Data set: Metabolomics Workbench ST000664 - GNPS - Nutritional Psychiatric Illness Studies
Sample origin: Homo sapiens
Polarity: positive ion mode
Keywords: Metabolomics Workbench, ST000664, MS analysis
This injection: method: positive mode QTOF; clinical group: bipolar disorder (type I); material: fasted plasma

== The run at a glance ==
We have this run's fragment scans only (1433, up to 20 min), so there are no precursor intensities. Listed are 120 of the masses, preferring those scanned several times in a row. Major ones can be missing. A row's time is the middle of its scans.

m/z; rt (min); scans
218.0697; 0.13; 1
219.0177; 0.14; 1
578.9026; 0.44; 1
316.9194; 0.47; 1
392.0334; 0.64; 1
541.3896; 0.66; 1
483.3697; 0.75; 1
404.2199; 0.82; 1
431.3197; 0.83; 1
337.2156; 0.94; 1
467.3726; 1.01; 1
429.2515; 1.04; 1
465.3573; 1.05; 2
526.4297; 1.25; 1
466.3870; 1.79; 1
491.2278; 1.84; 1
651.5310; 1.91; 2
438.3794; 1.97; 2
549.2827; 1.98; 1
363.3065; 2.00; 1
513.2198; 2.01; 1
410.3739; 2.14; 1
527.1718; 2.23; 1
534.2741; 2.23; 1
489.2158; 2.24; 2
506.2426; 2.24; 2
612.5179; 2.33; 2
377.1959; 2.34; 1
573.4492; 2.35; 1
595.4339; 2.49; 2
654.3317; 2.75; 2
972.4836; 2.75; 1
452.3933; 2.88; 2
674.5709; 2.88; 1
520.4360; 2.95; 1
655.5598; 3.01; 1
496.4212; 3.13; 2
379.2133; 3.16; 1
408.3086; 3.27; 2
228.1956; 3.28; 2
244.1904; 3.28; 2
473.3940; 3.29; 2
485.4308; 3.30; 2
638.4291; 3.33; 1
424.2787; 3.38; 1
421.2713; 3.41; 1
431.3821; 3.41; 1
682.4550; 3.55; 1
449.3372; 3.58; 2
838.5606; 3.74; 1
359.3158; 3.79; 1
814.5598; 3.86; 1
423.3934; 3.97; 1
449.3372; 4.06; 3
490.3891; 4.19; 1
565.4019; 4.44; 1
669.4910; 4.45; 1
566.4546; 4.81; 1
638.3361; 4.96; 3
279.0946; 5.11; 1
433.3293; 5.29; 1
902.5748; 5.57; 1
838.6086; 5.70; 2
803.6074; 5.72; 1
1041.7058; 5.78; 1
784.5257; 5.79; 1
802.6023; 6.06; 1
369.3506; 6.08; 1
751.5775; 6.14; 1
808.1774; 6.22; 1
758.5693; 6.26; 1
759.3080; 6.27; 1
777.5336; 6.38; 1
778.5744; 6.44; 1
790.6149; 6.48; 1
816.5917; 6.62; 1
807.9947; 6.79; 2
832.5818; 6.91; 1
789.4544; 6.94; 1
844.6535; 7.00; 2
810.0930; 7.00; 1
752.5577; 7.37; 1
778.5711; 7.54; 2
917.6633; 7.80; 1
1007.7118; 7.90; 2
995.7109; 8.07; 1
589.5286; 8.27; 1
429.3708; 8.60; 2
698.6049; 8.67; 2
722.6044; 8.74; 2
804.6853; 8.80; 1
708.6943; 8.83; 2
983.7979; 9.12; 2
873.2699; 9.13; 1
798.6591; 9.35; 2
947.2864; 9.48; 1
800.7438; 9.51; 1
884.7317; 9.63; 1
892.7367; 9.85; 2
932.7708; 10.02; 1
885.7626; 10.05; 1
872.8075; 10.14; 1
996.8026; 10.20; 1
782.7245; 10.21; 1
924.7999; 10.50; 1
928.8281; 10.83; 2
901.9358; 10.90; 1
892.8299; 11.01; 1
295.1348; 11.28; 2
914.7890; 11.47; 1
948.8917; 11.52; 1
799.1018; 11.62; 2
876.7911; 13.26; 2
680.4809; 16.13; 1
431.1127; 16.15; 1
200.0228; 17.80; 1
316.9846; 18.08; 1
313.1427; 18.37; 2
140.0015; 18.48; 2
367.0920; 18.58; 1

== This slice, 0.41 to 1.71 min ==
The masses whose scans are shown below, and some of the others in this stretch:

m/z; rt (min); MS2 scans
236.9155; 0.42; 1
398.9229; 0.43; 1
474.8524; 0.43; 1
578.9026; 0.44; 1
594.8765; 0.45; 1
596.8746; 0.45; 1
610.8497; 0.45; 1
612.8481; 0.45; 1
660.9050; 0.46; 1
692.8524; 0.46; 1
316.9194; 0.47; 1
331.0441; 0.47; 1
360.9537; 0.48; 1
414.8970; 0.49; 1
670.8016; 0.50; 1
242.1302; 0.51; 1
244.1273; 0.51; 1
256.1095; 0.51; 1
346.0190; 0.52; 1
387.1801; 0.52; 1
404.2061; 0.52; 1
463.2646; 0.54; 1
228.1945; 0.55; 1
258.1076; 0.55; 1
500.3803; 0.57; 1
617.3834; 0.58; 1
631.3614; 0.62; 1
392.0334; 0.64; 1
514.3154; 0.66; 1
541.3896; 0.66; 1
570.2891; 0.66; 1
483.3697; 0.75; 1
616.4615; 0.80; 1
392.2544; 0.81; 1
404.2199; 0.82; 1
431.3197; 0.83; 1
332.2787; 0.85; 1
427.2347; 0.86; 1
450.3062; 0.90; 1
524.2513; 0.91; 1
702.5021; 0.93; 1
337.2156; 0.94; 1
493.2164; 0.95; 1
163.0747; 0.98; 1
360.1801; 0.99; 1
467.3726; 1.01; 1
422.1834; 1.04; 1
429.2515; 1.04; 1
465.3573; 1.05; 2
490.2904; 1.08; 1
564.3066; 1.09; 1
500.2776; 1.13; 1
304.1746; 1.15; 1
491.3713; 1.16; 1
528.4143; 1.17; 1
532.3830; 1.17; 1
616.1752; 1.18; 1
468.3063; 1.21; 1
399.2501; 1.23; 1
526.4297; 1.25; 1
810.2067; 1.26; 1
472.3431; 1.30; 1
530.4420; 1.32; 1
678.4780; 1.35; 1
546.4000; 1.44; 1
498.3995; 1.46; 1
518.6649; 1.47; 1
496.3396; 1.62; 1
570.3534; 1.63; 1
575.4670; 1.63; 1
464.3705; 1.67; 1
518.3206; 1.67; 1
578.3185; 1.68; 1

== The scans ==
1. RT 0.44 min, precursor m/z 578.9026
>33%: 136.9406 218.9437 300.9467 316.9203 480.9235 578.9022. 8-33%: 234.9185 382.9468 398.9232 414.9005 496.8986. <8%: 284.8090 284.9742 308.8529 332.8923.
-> Reads as inorganic or metal-containing ion. Confidence 0.80.

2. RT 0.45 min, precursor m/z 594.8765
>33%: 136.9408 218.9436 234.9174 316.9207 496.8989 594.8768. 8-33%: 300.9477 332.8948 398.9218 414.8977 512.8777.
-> Reads as inorganic or metal-containing ion. Confidence 0.80.

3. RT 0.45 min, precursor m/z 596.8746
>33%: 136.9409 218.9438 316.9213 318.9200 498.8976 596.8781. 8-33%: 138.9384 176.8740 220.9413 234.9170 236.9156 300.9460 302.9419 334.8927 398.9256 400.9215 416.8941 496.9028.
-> Reads as inorganic or metal-containing ion. Confidence 0.80.

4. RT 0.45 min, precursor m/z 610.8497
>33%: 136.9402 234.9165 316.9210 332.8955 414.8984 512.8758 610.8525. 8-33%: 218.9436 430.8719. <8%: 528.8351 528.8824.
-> Reads as inorganic or metal-containing ion. Confidence 0.80.

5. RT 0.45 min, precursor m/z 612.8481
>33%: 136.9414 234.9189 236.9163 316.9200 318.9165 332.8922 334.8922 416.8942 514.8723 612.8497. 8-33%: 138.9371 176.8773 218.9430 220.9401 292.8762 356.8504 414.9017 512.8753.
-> Reads as inorganic or metal-containing ion. Confidence 0.80.

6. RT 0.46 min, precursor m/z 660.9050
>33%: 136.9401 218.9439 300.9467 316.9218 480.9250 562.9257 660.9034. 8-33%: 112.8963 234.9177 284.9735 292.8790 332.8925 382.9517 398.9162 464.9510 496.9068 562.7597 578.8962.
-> Reads as inorganic or metal-containing ion. Confidence 0.80.

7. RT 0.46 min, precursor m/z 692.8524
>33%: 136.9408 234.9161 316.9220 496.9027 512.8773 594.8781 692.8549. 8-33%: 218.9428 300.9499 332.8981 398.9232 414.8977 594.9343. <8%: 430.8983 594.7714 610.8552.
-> Reads as inorganic or metal-containing ion. Confidence 0.80.

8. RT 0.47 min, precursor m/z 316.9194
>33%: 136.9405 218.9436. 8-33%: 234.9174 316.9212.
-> Reads as salt cluster ion (C4H9O8PNaK2+). Confidence 0.97.

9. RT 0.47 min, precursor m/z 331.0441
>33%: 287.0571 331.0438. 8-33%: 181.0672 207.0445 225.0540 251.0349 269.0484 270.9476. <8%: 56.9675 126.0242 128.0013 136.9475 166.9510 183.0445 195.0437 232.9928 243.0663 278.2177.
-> Best ion formula, uncertain: C16H11O8+. A better scan would help confirm this. Confidence 0.75.
Peak assignments:
- 183.0445 = C12H7O2+
- 195.0437 = C13H7O2+
- 225.0540 = C14H9O3+
- 243.0663 = C14H11O4+ loss of C2O4
- 287.0571 = C15H11O6+ loss of CO2
- 331.0438 = C16H11O8+ (precursor)
Candidates for C16H10O8 [M+H]+, with the chance of each:
- 2-(2,6-dicarboxyphenyl)benzene-1,3-dicarboxylic acid, O=C(O)c1cccc(C(=O)O)c1-c1c(C(=O)O)cccc1C(=O)O (10%)
- not listed (90%)

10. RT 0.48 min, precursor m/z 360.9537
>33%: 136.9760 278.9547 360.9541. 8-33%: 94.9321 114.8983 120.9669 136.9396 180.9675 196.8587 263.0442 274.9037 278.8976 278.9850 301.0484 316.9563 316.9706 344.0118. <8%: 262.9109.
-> Reads as inorganic or metal-containing ion. Confidence 0.80.

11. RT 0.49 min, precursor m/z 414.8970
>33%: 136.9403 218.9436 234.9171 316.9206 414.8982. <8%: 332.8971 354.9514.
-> Reads as inorganic or metal-containing ion. Confidence 0.80.

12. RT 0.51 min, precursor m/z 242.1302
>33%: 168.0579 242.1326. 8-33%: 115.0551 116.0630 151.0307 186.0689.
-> threo-Dihydrobupropion, C13H20ClNO, [M+H]+, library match (level 2). SMILES CC(NC(C)(C)C)C(O)c1cccc(Cl)c1.
Peak assignments:
- 115.0551 = C9H7+
- 116.0630 = C9H8+•
- 168.0579 = C9H11ClN+ loss of C4H10O
- 186.0689 = C9H13ClNO+ loss of C4H8
- 242.1326 = C13H21ClNO+ (precursor)

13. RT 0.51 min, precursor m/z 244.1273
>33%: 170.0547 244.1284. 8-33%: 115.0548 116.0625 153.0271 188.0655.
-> Neutral losses: C4H8 to 188.0655.

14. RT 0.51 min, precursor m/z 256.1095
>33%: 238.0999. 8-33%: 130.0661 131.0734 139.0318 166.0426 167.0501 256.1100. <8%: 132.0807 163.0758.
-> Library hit: Radafaxine; C13H18ClNO2; [M+H]+; CC1NC(C)(C)COC1(O)c1cccc(Cl)c1. The spectrum does not separate it from hydroxybupropion (CC(NC(C)(C)CO)C(=O)c1cccc(Cl)c1). Class: Oxazinanes.
Peak assignments:
- 130.0661 = C9H8N+
- 131.0734 = C9H9N+•
- 132.0807 = C9H10N+
- 139.0318 = C8H8Cl+
- 166.0426 = C9H9ClN+ loss of C4H10O2
- 167.0501 = C9H10ClN+•
- 238.0999 = C13H17ClNO+ loss of H2O
- 256.1100 = C13H19ClNO2+ (precursor)

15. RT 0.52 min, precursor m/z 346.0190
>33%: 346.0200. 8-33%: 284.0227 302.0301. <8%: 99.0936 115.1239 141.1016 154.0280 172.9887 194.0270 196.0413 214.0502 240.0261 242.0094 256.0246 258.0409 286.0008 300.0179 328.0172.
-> Formula candidates: C10H13NNaO9S+, score 0.11. Neutral losses: CO2 to 302.0301, C2H4O2 to 286.0008. Low-mass fragments fit 115.1239 C6H15N2+.

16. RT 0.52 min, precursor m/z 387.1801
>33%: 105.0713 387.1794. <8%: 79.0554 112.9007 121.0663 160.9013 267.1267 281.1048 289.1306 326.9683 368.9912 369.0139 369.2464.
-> Best ion formula, uncertain: C22H27O6+. Confidence 0.62.
Peak assignments:
- 79.0554 = C6H7+
- 105.0713 = C8H9+
- 121.0663 = C8H9O+
- 281.1048 = C14H17O6+
- 387.1794 = C22H27O6+ (precursor)
Candidates for C22H26O6 [M+H]+, with the chance of each:
- Cc1ccc(C2OC3COC(c4ccc(C)cc4)OC3C(C(O)CO)O2)cc1 (44%)
- Cc1cccc(C2OC3COC(c4cccc(C)c4)OC3C(C(O)CO)O2)c1 (4%)
- not listed (52%)

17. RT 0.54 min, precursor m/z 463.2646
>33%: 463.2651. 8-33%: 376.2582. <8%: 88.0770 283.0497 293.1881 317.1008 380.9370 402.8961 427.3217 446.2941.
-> Best ion formula, uncertain: C21H44KO8+. Another ion of the same compound would help confirm this.

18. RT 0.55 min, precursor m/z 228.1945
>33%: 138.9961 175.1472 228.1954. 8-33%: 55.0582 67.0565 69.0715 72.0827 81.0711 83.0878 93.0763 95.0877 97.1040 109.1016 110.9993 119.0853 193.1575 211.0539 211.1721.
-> Best ion formula, uncertain: C13H26NO2+. A better scan would help confirm this. Some main peaks are unassigned, so the spectrum may be mixed.

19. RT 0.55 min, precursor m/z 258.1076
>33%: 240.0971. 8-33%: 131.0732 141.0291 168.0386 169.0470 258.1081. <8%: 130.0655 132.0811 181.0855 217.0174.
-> Formula candidates: C10H16N3O5+, score 0.94. If right, neutral C10H15N3O5, [M+H]+. If C10H16N3O5+: fragments: 240.0971 C10H14N3O4+, 141.0291 C5H5N2O3+, 132.0811 C9H10N+, 130.0655 C9H8N+.

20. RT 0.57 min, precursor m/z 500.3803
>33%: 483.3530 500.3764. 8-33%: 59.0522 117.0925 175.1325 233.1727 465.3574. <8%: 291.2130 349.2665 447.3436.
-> Low-mass fragments fit 117.0925 C6H13O2+.

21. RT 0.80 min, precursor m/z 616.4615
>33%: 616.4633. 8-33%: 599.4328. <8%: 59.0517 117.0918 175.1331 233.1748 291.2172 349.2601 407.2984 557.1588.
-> The ion is C30H66NO11+. A better scan would help confirm this.

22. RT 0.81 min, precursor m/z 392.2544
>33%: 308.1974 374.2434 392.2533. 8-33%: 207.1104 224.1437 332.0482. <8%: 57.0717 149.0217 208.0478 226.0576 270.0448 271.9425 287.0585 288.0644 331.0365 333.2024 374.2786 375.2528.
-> Best ion formula, uncertain: C21H34N3O4+. A better scan would help confirm this. Confidence 0.74.
Peak assignments:
- 308.1974 = C16H26N3O3+ loss of C5H8O
- 374.2434 = C21H32N3O3+ loss of H2O
- 375.2528 = C21H33N3O3+•
- 392.2533 = C21H34N3O4+ (precursor)
Candidates for C21H33N3O4 [M+H]+, with the chance of each:
- CC(C)(C)C(=O)Nc1cc(NC(=O)C(C)(C)C)c(O)c(NC(=O)C(C)(C)C)c1 (in silico) (11%)
- not listed (89%)

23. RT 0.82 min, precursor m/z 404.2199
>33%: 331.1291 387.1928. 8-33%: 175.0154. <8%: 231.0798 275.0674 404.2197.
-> Reads as metal adduct ion. Confidence 0.57.

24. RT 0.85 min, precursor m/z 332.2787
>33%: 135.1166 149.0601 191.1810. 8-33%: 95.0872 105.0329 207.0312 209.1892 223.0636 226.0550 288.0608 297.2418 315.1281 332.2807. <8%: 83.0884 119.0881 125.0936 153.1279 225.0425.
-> Reads as siloxane background ion. A better scan would help confirm this. Confidence 0.93.

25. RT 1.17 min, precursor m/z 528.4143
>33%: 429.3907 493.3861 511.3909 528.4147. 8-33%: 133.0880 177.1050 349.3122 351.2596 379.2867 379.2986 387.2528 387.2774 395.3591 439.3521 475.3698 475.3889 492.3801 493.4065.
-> The ion is C32H54N3O3+. Confidence 0.92. Likely class: Steroids and steroid derivatives.
Peak assignments:
- 349.3122 = C23H41O2+
- 387.2528 = C22H33N3O3+•
- 387.2774 = C24H37NO3+•
- 475.3698 = C32H47N2O+ loss of 2 H2O + NH3
- 475.3889 = C29H51N2O3+ loss of C3H3N
- 493.4065 = C32H51N3O+•
- 511.3909 = C32H51N2O3+ loss of NH3
- 528.4147 = C32H54N3O3+ (precursor)

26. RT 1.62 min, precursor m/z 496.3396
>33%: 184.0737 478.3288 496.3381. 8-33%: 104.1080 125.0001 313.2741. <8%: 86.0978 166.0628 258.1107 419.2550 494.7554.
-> Fragments are those of a lysophosphatidylcholine. Mass fits LPC 16:0, C24H50NO7P, as [M+H]+.
Peak assignments:
- 86.0978 = C5H12N+
- 104.1080 = C5H14NO+
- 125.0001 = C2H6O4P+
- 166.0628 = C5H13NO3P+
- 184.0737 = C5H15NO4P+
- 258.1107 = C8H21NO6P+
- 313.2741 = C19H37O3+
- 419.2550 = C21H40O6P+
- 478.3288 = C24H49NO6P+ loss of H2O
- 496.3381 = C24H51NO7P+ (precursor)

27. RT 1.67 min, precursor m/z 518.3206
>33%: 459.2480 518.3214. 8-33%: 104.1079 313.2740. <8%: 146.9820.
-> Comes out with scan 26, and the two masses fit one molecule, C24H50NO7P, as [M+H]+ there and [M+Na]+ here. [M+Na]+ of LPC 16:0, C24H50NO7P; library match, given at the level the spectrum supports.
Peak assignments:
- 104.1079 = C5H14NO+
- 146.9820 = C2H5NaO4P+
- 313.2740 = C19H37O3+
- 459.2480 = C21H41NaO7P+ loss of C3H9N
- 518.3214 = C24H50NNaO7P+ (precursor)

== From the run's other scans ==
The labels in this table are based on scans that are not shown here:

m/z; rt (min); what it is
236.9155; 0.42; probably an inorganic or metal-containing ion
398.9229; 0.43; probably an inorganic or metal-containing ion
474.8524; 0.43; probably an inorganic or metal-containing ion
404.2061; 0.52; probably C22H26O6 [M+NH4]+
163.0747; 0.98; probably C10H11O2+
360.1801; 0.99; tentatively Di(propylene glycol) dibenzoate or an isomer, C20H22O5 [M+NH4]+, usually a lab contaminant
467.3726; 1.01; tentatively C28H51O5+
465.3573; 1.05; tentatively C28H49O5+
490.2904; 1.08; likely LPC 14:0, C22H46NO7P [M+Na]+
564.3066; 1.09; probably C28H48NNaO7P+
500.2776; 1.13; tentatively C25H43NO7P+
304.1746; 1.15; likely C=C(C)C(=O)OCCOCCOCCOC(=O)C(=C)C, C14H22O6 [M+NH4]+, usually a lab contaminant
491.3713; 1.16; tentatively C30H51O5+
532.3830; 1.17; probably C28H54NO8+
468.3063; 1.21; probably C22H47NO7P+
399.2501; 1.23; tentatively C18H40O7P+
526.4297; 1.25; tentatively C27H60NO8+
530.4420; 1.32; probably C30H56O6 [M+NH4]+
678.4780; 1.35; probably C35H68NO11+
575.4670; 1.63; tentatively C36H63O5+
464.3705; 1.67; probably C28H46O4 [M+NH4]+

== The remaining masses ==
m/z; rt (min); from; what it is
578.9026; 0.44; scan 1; probably an inorganic or metal-containing ion
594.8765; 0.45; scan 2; probably an inorganic or metal-containing ion
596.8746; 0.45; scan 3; probably an inorganic or metal-containing ion
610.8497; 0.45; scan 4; probably an inorganic or metal-containing ion
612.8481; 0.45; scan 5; probably an inorganic or metal-containing ion
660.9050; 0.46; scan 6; probably an inorganic or metal-containing ion
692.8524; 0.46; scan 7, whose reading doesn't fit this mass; unlabelled
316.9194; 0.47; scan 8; probably a salt cluster ion
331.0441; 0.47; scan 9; tentatively C16H11O8+
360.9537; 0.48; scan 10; probably an inorganic or metal-containing ion
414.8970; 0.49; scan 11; probably an inorganic or metal-containing ion
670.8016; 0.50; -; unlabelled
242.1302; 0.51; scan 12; putatively threo-Dihydrobupropion, C13H20ClNO [M+H]+
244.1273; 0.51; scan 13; unlabelled
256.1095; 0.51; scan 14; putatively Radafaxine or an isomer, C13H18ClNO2 [M+H]+
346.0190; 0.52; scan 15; unlabelled
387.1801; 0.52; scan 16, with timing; probably [M+H]+ of the molecule that gives 404.2061 (C22H26O6)
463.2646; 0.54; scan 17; tentatively C21H44KO8+
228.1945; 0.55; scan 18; tentatively C13H26NO2+ (the spectrum may be mixed)
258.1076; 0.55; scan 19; unlabelled
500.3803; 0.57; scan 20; unlabelled
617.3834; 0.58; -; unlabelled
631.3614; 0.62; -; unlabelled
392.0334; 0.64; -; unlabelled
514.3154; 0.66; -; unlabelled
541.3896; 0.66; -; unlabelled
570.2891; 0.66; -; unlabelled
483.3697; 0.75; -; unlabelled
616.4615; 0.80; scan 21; probably C30H66NO11+
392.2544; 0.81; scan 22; tentatively C21H34N3O4+
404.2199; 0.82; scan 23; probably a metal adduct ion
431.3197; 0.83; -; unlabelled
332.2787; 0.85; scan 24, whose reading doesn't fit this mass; unlabelled
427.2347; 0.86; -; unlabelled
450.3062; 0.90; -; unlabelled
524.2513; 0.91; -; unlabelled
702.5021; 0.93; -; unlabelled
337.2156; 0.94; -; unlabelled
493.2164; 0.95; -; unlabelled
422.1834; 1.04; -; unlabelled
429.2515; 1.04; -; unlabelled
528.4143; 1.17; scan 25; C32H54N3O3+
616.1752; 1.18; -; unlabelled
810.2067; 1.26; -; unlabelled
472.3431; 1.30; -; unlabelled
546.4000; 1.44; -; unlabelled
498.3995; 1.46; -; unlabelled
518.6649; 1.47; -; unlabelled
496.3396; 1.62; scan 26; LPC 16:0, C24H50NO7P [M+H]+
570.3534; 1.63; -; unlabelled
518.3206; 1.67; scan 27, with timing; probably [M+Na]+ of the molecule that gives 496.3396 (LPC 16:0)
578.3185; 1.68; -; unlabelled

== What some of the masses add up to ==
- At 0.52 min, 2 masses probably come from one molecule, C22H26O6: 404.2061 [M+NH4]+ and 387.1801 [M+H]+.
- At 1.62 min, 2 masses probably come from one molecule, LPC 16:0 (C24H50NO7P): 496.3396 [M+H]+ and 518.3206 [M+Na]+.